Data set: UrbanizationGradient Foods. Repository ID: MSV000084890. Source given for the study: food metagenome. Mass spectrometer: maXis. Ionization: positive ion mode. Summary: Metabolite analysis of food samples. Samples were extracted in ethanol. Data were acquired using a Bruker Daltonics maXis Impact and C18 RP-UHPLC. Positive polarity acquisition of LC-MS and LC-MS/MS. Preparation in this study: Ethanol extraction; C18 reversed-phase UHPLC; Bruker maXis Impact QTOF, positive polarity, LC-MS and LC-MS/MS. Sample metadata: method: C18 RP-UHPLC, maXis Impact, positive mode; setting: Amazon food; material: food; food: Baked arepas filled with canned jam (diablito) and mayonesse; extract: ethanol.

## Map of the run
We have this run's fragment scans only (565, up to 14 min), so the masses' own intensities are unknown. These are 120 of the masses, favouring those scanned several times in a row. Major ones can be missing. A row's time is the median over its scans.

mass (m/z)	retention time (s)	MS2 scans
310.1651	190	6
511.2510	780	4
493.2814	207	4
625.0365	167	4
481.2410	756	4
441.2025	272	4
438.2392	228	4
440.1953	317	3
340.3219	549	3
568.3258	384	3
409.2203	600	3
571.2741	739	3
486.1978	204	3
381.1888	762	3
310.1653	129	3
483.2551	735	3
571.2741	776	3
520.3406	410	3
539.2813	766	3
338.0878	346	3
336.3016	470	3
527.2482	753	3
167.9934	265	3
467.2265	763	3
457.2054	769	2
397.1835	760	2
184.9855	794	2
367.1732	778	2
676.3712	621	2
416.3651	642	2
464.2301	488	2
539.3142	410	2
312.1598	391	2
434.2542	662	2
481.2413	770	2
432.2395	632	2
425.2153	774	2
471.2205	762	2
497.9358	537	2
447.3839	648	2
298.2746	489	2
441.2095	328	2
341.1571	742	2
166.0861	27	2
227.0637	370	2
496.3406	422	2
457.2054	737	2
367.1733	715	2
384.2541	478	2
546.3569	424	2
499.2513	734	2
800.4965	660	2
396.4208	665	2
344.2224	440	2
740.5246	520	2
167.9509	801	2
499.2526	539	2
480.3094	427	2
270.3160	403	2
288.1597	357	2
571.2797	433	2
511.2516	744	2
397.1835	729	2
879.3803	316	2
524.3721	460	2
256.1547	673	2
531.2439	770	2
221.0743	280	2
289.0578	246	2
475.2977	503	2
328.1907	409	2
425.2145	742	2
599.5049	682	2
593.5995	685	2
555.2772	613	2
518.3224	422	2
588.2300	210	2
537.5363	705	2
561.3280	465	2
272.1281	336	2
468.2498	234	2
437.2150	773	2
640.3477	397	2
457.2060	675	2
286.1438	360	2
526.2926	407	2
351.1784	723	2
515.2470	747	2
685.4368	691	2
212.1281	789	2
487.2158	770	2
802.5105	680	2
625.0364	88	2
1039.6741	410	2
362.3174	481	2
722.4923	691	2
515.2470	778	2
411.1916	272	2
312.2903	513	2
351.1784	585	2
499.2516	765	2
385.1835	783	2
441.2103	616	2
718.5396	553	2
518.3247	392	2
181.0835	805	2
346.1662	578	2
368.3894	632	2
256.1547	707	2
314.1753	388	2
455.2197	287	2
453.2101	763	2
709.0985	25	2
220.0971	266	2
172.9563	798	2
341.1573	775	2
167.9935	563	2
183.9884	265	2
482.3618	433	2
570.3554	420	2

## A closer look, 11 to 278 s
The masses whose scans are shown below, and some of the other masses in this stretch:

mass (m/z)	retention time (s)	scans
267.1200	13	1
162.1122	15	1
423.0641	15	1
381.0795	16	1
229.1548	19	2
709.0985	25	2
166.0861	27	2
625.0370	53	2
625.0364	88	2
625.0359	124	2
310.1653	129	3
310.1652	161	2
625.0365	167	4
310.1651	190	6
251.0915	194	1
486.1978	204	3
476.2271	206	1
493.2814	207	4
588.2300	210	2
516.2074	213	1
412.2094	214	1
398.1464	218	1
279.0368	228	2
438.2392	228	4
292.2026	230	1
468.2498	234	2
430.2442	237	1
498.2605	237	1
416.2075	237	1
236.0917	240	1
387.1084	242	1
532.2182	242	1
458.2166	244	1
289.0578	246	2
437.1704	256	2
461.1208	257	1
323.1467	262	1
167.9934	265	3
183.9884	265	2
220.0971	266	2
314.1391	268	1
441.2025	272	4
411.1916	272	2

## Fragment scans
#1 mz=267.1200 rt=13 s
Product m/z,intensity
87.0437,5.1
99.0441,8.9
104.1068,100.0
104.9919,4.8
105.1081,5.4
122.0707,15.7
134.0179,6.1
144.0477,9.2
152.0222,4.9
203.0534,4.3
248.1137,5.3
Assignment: Candidate ion formulas, none certain: C10H15N6O3+, score 0.08. Low-mass fragments fit 122.0707 C6H8N3+, 104.1068 C5H14NO+, 99.0441 C5H7O2+, 87.0437 C4H7O2+. Often a marker: 104.1068 (choline); isomers are possible.

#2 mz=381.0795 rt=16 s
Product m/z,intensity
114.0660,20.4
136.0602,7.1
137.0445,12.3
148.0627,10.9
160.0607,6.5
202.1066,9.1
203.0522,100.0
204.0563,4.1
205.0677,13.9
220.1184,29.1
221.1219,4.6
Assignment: Best ion formula, uncertain: C15H18NaO10+. This scan alone may not settle the call. Estimated probability 0.86.
Annotated peaks: 137.0445 = C4H9O5+; 203.0522 = C6H12NaO6+ (C9H6O4 lost)

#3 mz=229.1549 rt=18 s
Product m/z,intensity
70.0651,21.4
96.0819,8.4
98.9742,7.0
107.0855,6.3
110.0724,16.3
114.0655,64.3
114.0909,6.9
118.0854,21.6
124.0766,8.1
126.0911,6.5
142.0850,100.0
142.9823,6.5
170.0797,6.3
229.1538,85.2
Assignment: Composition C11H21N2O3+; not identified further. This scan alone may not settle the call.

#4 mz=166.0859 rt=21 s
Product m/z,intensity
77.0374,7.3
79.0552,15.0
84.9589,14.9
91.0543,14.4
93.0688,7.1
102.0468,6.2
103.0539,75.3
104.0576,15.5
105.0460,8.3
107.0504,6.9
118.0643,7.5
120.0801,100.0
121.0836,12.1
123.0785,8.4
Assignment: [M+H]+ of C9H11NO2, probably Phenylalanine, NC(Cc1ccccc1)C(=O)O. Estimated probability 0.82. Class: Carboxylic acids and derivatives. This scan alone may not settle the call.
Annotated peaks: 79.0552 = C6H7+ (*c1ccccc1); 91.0543 = C7H7+ benzyl/tropylium; 103.0539 = C8H7+ (CH5NO2 lost); 118.0643 = C8H8N+ (CH4O2 lost); 120.0801 = C8H10N+ phenylalanine immonium
Possible structures for C9H11NO2 [M+H]+ (probability): Phenylalanine, NC(Cc1ccccc1)C(=O)O (82%); other (18%)

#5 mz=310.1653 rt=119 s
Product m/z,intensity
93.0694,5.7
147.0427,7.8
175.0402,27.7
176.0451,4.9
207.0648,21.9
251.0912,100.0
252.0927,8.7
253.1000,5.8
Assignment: Putatively Sinapine (C16H24NO5, [M]+): COc1cc(C=CC(=O)OCC[N+](C)(C)C)cc(OC)c1O. Class: Phenylpropanoids and polyketides > Cinnamic acids and derivatives.
Annotated peaks: 207.0648 = C11H11O4+ (*C(=O)C=Cc1cc(OC)c(O)c(OC)c1); 251.0912 = C13H15O5+ (*CCOC(=O)C=Cc1cc(OC)c(O)c(OC)c1)

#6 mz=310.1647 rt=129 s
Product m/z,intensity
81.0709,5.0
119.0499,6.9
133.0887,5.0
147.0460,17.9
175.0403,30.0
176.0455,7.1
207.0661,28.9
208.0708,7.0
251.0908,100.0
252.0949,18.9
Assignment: Best ion formula, uncertain: C16H24NO5+. This spectrum alone may not be enough to confirm it. Estimated probability 0.68.
Annotated peaks: 119.0499 = C8H7O+ (C8H17NO4 lost); 207.0661 = C11H11O4+ (C5H13NO lost); 251.0908 = C13H15O5+ (C3H9N lost)

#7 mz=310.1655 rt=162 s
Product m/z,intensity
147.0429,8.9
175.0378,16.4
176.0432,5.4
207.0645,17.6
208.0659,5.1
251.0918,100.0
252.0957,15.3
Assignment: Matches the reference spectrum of Sinapine. Formula C16H24NO5, ion [M]+, structure COc1cc(C=CC(=O)OCC[N+](C)(C)C)cc(OC)c1O. (Phenylpropanoids and polyketides > Cinnamic acids and derivatives).
Annotated peaks: 207.0645 = C11H11O4+ (*C(=O)C=Cc1cc(OC)c(O)c(OC)c1); 251.0918 = C13H15O5+ (*CCOC(=O)C=Cc1cc(OC)c(O)c(OC)c1)

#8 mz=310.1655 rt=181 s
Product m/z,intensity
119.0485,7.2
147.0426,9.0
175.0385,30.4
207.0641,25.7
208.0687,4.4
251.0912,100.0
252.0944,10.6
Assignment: [M]+, C16H24NO5, COc1cc(C=CC(=O)OCC[N+](C)(C)C)cc(OC)c1O, Sinapine [level 2]. Belongs to Phenylpropanoids and polyketides > Cinnamic acids and derivatives.
Annotated peaks: 119.0485 = C8H7O+ (C8H17NO4 lost); 207.0641 = C11H11O4+ (*C(=O)C=Cc1cc(OC)c(O)c(OC)c1); 251.0912 = C13H15O5+ (*CCOC(=O)C=Cc1cc(OC)c(O)c(OC)c1)

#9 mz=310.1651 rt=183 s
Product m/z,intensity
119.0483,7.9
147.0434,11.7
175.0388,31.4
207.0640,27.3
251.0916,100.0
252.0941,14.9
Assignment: C16H24NO5, seen as [M]+. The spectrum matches Sinapine, COc1cc(C=CC(=O)OCC[N+](C)(C)C)cc(OC)c1O (MSI level 2). Compound class: Cinnamic acids and derivatives.
Annotated peaks: 119.0483 = C8H7O+ (C8H17NO4 lost); 147.0434 = C9H7O2+ coumaroyl acylium; 251.0916 = C13H15O5+ (*CCOC(=O)C=Cc1cc(OC)c(O)c(OC)c1)

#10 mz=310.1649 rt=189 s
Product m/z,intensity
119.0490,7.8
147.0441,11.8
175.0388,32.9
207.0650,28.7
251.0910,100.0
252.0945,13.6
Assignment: Level 2: Sinapine | C16H24NO5 | [M]+ | COc1cc(C=CC(=O)OCC[N+](C)(C)C)cc(OC)c1O. Belongs to Phenylpropanoids and polyketides / Cinnamic acids and derivatives.
Annotated peaks: 119.0490 = C8H7O+ (C8H17NO4 lost); 147.0441 = C9H7O2+ coumaroyl acylium; 207.0650 = C11H11O4+ (*C(=O)C=Cc1cc(OC)c(O)c(OC)c1); 251.0910 = C13H15O5+ (*CCOC(=O)C=Cc1cc(OC)c(O)c(OC)c1)

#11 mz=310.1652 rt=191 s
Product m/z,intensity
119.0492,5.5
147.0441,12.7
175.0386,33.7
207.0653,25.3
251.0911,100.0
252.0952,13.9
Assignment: Level 2: Sinapine | C16H24NO5 | [M]+ | COc1cc(C=CC(=O)OCC[N+](C)(C)C)cc(OC)c1O. Class: Phenylpropanoids and polyketides > Cinnamic acids and derivatives.
Annotated peaks: 119.0492 = C8H7O+ (C8H17NO4 lost); 147.0441 = C9H7O2+ coumaroyl acylium; 207.0653 = C11H11O4+ (*C(=O)C=Cc1cc(OC)c(O)c(OC)c1); 251.0911 = C13H15O5+ (*CCOC(=O)C=Cc1cc(OC)c(O)c(OC)c1)

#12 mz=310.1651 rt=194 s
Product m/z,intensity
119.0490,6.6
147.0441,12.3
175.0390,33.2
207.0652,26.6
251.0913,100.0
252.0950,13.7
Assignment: Sinapine, C16H24NO5, [M]+, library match (level 2). SMILES COc1cc(C=CC(=O)OCC[N+](C)(C)C)cc(OC)c1O. (Cinnamic acids and derivatives).
Annotated peaks: 119.0490 = C8H7O+ (C8H17NO4 lost); 147.0441 = C9H7O2+ coumaroyl acylium; 207.0652 = C11H11O4+ (*C(=O)C=Cc1cc(OC)c(O)c(OC)c1); 251.0913 = C13H15O5+ (*CCOC(=O)C=Cc1cc(OC)c(O)c(OC)c1)

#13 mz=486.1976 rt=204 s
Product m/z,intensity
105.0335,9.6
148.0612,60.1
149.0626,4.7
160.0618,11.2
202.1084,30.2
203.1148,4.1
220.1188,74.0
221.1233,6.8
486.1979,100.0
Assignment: Best ion formula, uncertain: C23H28N5O7+. Estimated probability 0.90.
Annotated peaks: 105.0335 = C7H5O+; 160.0618 = C7H6N5+; 202.1084 = C10H12N5+; 486.1979 = precursor

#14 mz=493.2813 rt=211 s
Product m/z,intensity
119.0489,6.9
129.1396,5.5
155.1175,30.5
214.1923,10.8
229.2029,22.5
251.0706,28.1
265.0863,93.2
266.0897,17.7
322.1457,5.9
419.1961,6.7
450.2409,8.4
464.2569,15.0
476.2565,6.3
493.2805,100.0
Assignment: Tentatively O=C1C2c3cc(ccc3OC2c2ccc(O)cc2)C2CC(O)=NCCCN1CCCCNCCCN2 or a related isomer (C28H36N4O4, [M+H]+). Estimated probability 0.51. Class: 2-arylbenzofuran flavonoids.
Annotated peaks: 119.0489 = C8H7O+; 129.1396 = C7H17N2+; 155.1175 = C8H15N2O+; 229.2029 = C11H25N4O+; 251.0706 = C16H11O3+; 265.0863 = C17H13O3+; 419.1961 = C25H27N2O4+ (C3H10N2 lost); 476.2565 = C28H34N3O4+ (NH3 lost); 493.2805 = precursor
Possible structures for C28H36N4O4 [M+H]+ (probability): O=C1C2c3cc(ccc3OC2c2ccc(O)cc2)C2CC(O)=NCCCN1CCCCNCCCN2 (35%); O=C1CC2NCCCNCCCCN(CCCN1)C(=O)C=Cc1ccc(O)c(c1)Oc1ccc2cc1 (12%); O=C1CC2NCCCNCCCCN(CCCN1)C(=O)C1c3c(cccc32)OC1c1ccc(O)cc1 (11%); O=C1CC2NCCCCNCCCN(CCCN1)C(=O)C1c3cc2ccc3OC1c1ccc(O)cc1 (6%); other (36%)

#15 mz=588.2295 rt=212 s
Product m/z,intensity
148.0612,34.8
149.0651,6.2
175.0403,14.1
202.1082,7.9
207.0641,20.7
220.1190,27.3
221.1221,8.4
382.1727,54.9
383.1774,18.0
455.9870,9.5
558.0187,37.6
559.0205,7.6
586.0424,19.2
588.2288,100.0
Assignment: Best ion formula, uncertain: C27H34N5O10+. Estimated probability 0.54.
Annotated peaks: 220.1190 = C10H14N5O+; 382.1727 = C16H24N5O6+; 588.2288 = precursor
Possible structures for C27H33N5O10 [M+H]+ (probability): COc1cc(C=CC(=O)OCC2OC(OCC(C)=CCNc3ncnc4nc[nH]c34)C(O)C(O)C2O)cc(OC)c1O (in silico) (10%); other (90%)

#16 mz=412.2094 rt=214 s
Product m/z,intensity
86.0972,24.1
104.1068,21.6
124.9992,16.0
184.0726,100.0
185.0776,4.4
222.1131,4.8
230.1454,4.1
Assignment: A weak lead: LPC 9:1;O, C17H34NO8P, [M+H]+. Estimated probability 0.73.
Annotated peaks: 86.0972 = C5H12N+; 104.1068 = C5H14NO+; 124.9992 = C2H6O4P+; 184.0726 = C5H15NO4P+; 222.1131 = C12H16NO3+

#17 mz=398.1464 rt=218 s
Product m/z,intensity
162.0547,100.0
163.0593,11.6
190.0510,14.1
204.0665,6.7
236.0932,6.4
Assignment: Ion C18H24NO9+, likely [M+H]+ of C18H23NO9; structure open. Estimated probability 0.71.
Annotated peaks: 162.0547 = C9H8NO2+
Possible structures for C18H23NO9 [M+H]+ (probability): CCOC(=O)CC1C(=O)Nc2c(OC3OC(CO)C(O)C(O)C3O)cccc21 (in silico) (14%); other (86%)

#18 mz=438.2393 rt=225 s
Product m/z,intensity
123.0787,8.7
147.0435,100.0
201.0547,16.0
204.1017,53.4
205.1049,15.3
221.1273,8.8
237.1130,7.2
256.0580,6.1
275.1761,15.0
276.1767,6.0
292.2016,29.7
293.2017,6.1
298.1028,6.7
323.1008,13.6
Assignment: C25H31N3O4, [M+H]+: Dicoumaroyl Spermidine or an isomer (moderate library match). O=C(C=Cc1ccc(O)cc1)NCCCCNCCCNC(=O)C=Cc1ccc(O)cc1. Compound class: Benzenoids / Benzene and substituted derivatives.
Annotated peaks: 147.0435 = C9H7O2+; 204.1017 = C12H14NO2+; 221.1273 = C12H17N2O2+; 275.1761 = C16H23N2O2+ (C9H9NO2 lost); 292.2016 = C16H26N3O2+ (C9H6O2 lost); 293.2017 = C20H25N2+ (C5H7NO4 lost)

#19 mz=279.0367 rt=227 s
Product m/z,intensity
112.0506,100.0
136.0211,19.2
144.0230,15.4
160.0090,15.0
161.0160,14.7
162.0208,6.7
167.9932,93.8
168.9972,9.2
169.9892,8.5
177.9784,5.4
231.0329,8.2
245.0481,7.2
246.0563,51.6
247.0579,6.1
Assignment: Candidate ion formulas, none certain: C11H11N4OS2+, score 0.72. If right, neutral C11H10N4OS2, [M+H]+. Assuming C11H11N4OS2+: fragments: 245.0481 C11H9N4OS+, 231.0329 C10H7N4OS+, 167.9932 C7H6NS2+, 161.0160 C8H5N2S+, 144.0230 C4H6N3OS+, 136.0211 C7H6NS+, 112.0506 C4H6N3O+.

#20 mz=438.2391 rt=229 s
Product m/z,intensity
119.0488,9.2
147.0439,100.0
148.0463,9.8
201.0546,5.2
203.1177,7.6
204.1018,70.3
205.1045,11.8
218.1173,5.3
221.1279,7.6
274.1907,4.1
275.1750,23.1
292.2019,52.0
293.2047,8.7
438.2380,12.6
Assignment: Neutral formula C25H31N3O4 ([M+H]+); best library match Dicoumaroyl Spermidine, SMILES O=C(C=Cc1ccc(O)cc1)NCCCCNCCCNC(=O)C=Cc1ccc(O)cc1. Compound class: Benzene and substituted derivatives.
Annotated peaks: 119.0488 = C8H7O+ (*C=Cc1ccc(O)cc1); 147.0439 = C9H7O2+ coumaroyl acylium; 203.1177 = C12H15N2O+; 204.1018 = C12H14NO2+ (*CCCNC(=O)C=Cc1ccc(O)cc1); 221.1279 = C12H17N2O2+ (*NCCCNC(=O)C=Cc1ccc(O)cc1); 274.1907 = C16H24N3O+ (C9H8O3 lost); 275.1750 = C16H23N2O2+ (C9H9NO2 lost); 292.2019 = C16H26N3O2+ (C9H6O2 lost); 438.2380 = precursor

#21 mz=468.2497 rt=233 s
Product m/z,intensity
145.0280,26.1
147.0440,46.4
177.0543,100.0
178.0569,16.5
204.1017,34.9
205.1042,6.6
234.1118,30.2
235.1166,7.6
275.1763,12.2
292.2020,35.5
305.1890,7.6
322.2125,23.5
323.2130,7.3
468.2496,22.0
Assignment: Tentatively COc1cc(C=CC(=O)NCCCCN(CCCN)C(=O)C=Cc2ccc(O)cc2)ccc1O or a related isomer (C26H33N3O5, [M+H]+). Estimated probability 0.53. Class: Cinnamic acids and derivatives.
Annotated peaks: 145.0280 = C9H5O2+; 147.0440 = C9H7O2+; 177.0543 = C10H9O3+; 204.1017 = C12H14NO2+; 234.1118 = C13H16NO3+; 275.1763 = C16H23N2O2+ (C10H11NO3 lost); 292.2020 = C16H26N3O2+ (C10H8O3 lost); 305.1890 = C22H25O+ (C4H9N3O4 lost); 322.2125 = C17H28N3O3+ (C9H6O2 lost); 468.2496 = precursor
Possible structures for C26H33N3O5 [M+H]+ (probability): COc1cc(C=CC(=O)NCCCCN(CCCN)C(=O)C=Cc2ccc(O)cc2)ccc1O (12%); COc1cc(C=CC(=O)NCCCCNCCCNC(=O)C=Cc2ccc(O)cc2)ccc1O (11%); COc1cc(C=CC(=O)N(CCCCN)CCCNC(=O)C=Cc2ccc(O)cc2)ccc1O (10%); COc1cc(C=CC(=O)NCCCNCCCCNC(=O)C=Cc2ccc(O)cc2)ccc1O (5%); other (62%)

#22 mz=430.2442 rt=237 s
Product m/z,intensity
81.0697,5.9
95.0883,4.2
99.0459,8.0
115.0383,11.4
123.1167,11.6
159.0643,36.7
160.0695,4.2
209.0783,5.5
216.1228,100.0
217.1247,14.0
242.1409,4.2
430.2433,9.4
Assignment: [M+H]+ of C21H35NO8, probably COC(=O)CCC(=O)OCCN1C(C)(C)CC(OC(=O)CCC(=O)OC)CC1(C)C. Estimated probability 0.77. Class: Carboxylic acids and derivatives.
Annotated peaks: 81.0697 = C6H9+; 115.0383 = C5H7O3+ (*C(=O)CCC(=O)OC); 123.1167 = C9H15+; 159.0643 = C7H11O4+ (*CCOC(=O)CCC(=O)OC); 216.1228 = C10H18NO4+; 430.2433 = precursor
Possible structures for C21H35NO8 [M+H]+ (probability): COC(=O)CCC(=O)OCCN1C(C)(C)CC(OC(=O)CCC(=O)OC)CC1(C)C (77%); other (23%)

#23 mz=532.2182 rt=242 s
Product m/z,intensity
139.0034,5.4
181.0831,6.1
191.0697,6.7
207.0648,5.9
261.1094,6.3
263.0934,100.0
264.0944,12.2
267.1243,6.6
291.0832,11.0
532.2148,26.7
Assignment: Best ion formula, uncertain: C27H34NO10+. Estimated probability 0.71.
Annotated peaks: 191.0697 = C11H11O3+; 207.0648 = C11H11O4+; 263.0934 = C17H13NO2+•; 532.2148 = precursor

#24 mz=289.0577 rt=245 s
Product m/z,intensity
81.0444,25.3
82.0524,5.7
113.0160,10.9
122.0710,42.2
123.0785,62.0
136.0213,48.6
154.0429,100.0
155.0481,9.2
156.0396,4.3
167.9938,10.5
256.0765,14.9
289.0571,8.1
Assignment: [M+H]+ of C13H12N4S2, probably Cc1ncc(CSc2nc3ccccc3s2)c(N)n1. Estimated probability 0.74. Class: Benzothiazoles.
Annotated peaks: 81.0444 = C4H5N2+; 113.0160 = C4H5N2S+ (C9H8N2S lost); 122.0710 = C6H8N3+ (*Cc1cnc(C)nc1N); 123.0785 = C6H9N3+•; 136.0213 = C7H6NS+ (*c1nc2ccccc2s1); 154.0429 = C6H8N3S+ (*SCc1cnc(C)nc1N); 167.9938 = C7H6NS2+ (*Sc1nc2ccccc2s1); 256.0765 = C13H12N4S+•; 289.0571 = precursor
Possible structures for C13H12N4S2 [M+H]+ (probability): Cc1ncc(CSc2nc3ccccc3s2)c(N)n1 (74%); other (26%)

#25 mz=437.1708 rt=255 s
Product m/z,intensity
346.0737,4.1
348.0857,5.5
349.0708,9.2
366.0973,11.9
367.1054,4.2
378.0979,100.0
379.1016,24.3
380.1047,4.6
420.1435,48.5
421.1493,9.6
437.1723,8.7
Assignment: Candidate ion formulas, none certain: C16H29N4O8S+, score 0.44. Mass differences fit NH3 to 420.1435, C3H9N to 378.0979.

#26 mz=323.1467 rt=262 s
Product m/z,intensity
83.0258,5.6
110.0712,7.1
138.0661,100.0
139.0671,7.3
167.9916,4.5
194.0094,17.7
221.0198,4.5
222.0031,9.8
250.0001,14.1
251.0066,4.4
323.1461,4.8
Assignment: Low-mass fragments fit 138.0661 C6H8N3O+, 110.0712 C5H8N3+.

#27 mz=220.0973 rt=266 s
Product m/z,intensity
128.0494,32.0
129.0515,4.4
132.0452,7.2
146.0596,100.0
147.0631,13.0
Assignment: Composition C12H14NO3+; not identified further. Estimated probability 0.95.
Annotated peaks: 128.0494 = C9H6N+ (C3H8O3 lost); 132.0452 = C8H6NO+ (C4H8O2 lost); 146.0596 = C9H8NO+ (C3H6O2 lost)

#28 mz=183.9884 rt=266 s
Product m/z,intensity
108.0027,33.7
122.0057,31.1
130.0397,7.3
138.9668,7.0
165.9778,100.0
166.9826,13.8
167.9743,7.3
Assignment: Tentatively 2-hydroxysulfanyl-1,3-benzothiazole, OSc1nc2ccccc2s1 (C7H5NOS2, [M+H]+). Estimated probability 0.60.
Annotated peaks: 108.0027 = C6H4S+•; 122.0057 = C6H4NS+ (CH2OS lost); 165.9778 = C7H4NS2+ (H2O lost)
Possible structures for C7H5NOS2 [M+H]+ (probability): 2-hydroxysulfanyl-1,3-benzothiazole, OSc1nc2ccccc2s1 (60%); other (40%)

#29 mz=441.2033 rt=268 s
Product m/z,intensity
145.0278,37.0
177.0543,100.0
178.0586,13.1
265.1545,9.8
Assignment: Level 2: Diferuloyl putrescine | C24H28N2O6 | [M+H]+ | COc1cc(C=CC(=O)NCCCCNC(=O)C=Cc2ccc(O)c(OC)c2)ccc1O. (Benzenoids / Phenols).
Annotated peaks: 145.0278 = C9H5O2+; 177.0543 = C10H9O3+ feruloyl acylium; 265.1545 = C14H21N2O3+ (*NCCCCNC(=O)C=Cc1ccc(O)c(OC)c1)

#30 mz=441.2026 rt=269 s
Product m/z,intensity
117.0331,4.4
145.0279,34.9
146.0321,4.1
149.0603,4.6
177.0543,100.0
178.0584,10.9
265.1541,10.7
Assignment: [M+H]+ of Diferuloyl putrescine (C24H28N2O6); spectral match. COc1cc(C=CC(=O)NCCCCNC(=O)C=Cc2ccc(O)c(OC)c2)ccc1O. Compound class: Phenols.
Annotated peaks: 117.0331 = C8H5O+; 145.0279 = C9H5O2+; 149.0603 = C9H9O2+ (*C=Cc1ccc(O)c(OC)c1); 177.0543 = C10H9O3+ feruloyl acylium; 265.1541 = C14H21N2O3+ (*NCCCCNC(=O)C=Cc1ccc(O)c(OC)c1)

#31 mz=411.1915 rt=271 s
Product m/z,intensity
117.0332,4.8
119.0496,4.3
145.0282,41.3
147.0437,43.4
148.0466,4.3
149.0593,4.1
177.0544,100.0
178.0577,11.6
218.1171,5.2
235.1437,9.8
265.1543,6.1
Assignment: [M+H]+ of C23H26N2O5, probably COc1cc(C=CC(=O)NCCCCNC(=O)C=Cc2ccc(O)cc2)ccc1O. Estimated probability 0.73. Class: Cinnamic acids and derivatives.
Annotated peaks: 117.0332 = C8H5O+; 119.0496 = C8H7O+ (*C=Cc1ccc(O)cc1); 145.0282 = C9H5O2+; 147.0437 = C9H7O2+ coumaroyl acylium; 149.0593 = C9H9O2+; 177.0544 = C10H9O3+ feruloyl acylium; 218.1171 = C13H16NO2+ (*CCCCNC(=O)C=Cc1ccc(O)cc1); 235.1437 = C13H19N2O2+ (*NCCCCNC(=O)C=Cc1ccc(O)cc1); 265.1543 = C14H21N2O3+ (C9H6O2 lost)
Possible structures for C23H26N2O5 [M+H]+ (probability): COc1cc(C=CC(=O)NCCCCNC(=O)C=Cc2ccc(O)cc2)ccc1O (73%); Coumaroyl feruloylputrescine, COc1cc(C=CC(=O)N(CCCCN)C(=O)C=Cc2ccc(O)cc2)ccc1O (4%); other (23%)

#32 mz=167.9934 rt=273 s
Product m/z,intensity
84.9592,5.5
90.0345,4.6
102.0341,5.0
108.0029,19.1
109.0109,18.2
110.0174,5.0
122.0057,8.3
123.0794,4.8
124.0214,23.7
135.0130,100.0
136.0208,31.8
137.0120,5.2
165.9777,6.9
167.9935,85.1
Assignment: [M+H]+ of C7H5NS2. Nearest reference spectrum 2-Mercaptobenzothiazole, S=c1[nH]c2ccccc2s1; the fit is partial, so an isomer is as likely. Compound class: Organoheterocyclic compounds > Benzothiazoles.
Annotated peaks: 90.0345 = C6H4N+ (CH2S2 lost); 108.0029 = C6H4S+•; 109.0109 = C6H5S+ (CHNS lost); 124.0214 = C6H6NS+ (CS lost); 135.0130 = C7H5NS+•; 136.0208 = C7H6NS+ (S lost); 167.9935 = precursor

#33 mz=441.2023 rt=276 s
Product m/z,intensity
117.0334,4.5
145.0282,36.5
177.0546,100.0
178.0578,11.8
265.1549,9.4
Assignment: C24H28N2O6, seen as [M+H]+. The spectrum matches Diferuloyl putrescine, COc1cc(C=CC(=O)NCCCCNC(=O)C=Cc2ccc(O)c(OC)c2)ccc1O (MSI level 2). Belongs to Benzenoids > Phenols.
Annotated peaks: 117.0334 = C8H5O+; 145.0282 = C9H5O2+; 177.0546 = C10H9O3+ feruloyl acylium; 265.1549 = C14H21N2O3+ (*NCCCCNC(=O)C=Cc1ccc(O)c(OC)c1)

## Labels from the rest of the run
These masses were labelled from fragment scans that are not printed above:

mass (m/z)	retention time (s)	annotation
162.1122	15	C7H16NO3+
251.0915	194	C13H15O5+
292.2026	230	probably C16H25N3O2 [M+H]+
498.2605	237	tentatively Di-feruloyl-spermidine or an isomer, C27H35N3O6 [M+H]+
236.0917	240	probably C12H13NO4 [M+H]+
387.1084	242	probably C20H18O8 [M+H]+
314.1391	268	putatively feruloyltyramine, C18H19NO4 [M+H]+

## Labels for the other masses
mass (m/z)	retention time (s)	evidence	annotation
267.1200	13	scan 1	no label
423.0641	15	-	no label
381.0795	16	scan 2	tentatively C15H18NaO10+
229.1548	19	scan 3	probably C11H21N2O3+
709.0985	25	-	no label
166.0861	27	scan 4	likely Phenylalanine, C9H11NO2 [M+H]+
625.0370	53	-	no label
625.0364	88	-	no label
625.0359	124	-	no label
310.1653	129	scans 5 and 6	putatively Sinapine, C16H24NO5 [M]+
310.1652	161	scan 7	putatively Sinapine, C16H24NO5 [M]+
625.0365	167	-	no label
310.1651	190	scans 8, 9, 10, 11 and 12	putatively Sinapine, C16H24NO5 [M]+
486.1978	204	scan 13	tentatively C23H28N5O7+
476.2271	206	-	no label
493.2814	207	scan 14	tentatively O=C1C2c3cc(ccc3OC2c2ccc(O)cc2)C2CC(O)=NCCCN1CCCCNCCCN2 or an isomer, C28H36N4O4 [M+H]+
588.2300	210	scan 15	tentatively C27H34N5O10+
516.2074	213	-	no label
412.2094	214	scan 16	tentatively LPC 9:1;O, C17H34NO8P [M+H]+
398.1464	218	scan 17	probably C18H23NO9 [M+H]+
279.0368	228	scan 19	no label
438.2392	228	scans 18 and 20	putatively Dicoumaroyl Spermidine, C25H31N3O4 [M+H]+
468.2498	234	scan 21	tentatively COc1cc(C=CC(=O)NCCCCN(CCCN)C(=O)C=Cc2ccc(O)cc2)ccc1O or an isomer, C26H33N3O5 [M+H]+
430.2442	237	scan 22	likely COC(=O)CCC(=O)OCCN1C(C)(C)CC(OC(=O)CCC(=O)OC)CC1(C)C, C21H35NO8 [M+H]+, usually a lab contaminant
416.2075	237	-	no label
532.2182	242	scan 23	tentatively C27H34NO10+
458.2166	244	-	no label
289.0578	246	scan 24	likely Cc1ncc(CSc2nc3ccccc3s2)c(N)n1, C13H12N4S2 [M+H]+
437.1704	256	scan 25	no label
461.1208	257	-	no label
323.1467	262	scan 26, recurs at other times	no label (perhaps background, or a peak's tail)
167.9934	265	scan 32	tentatively 2-Mercaptobenzothiazole or an isomer, C7H5NS2 [M+H]+, usually a lab contaminant
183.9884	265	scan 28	tentatively 2-hydroxysulfanyl-1,3-benzothiazole, C7H5NOS2 [M+H]+, usually a lab contaminant
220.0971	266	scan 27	C12H14NO3+
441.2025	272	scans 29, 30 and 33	putatively Diferuloyl putrescine, C24H28N2O6 [M+H]+
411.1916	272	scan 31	likely COc1cc(C=CC(=O)NCCCCNC(=O)C=Cc2ccc(O)cc2)ccc1O, C23H26N2O5 [M+H]+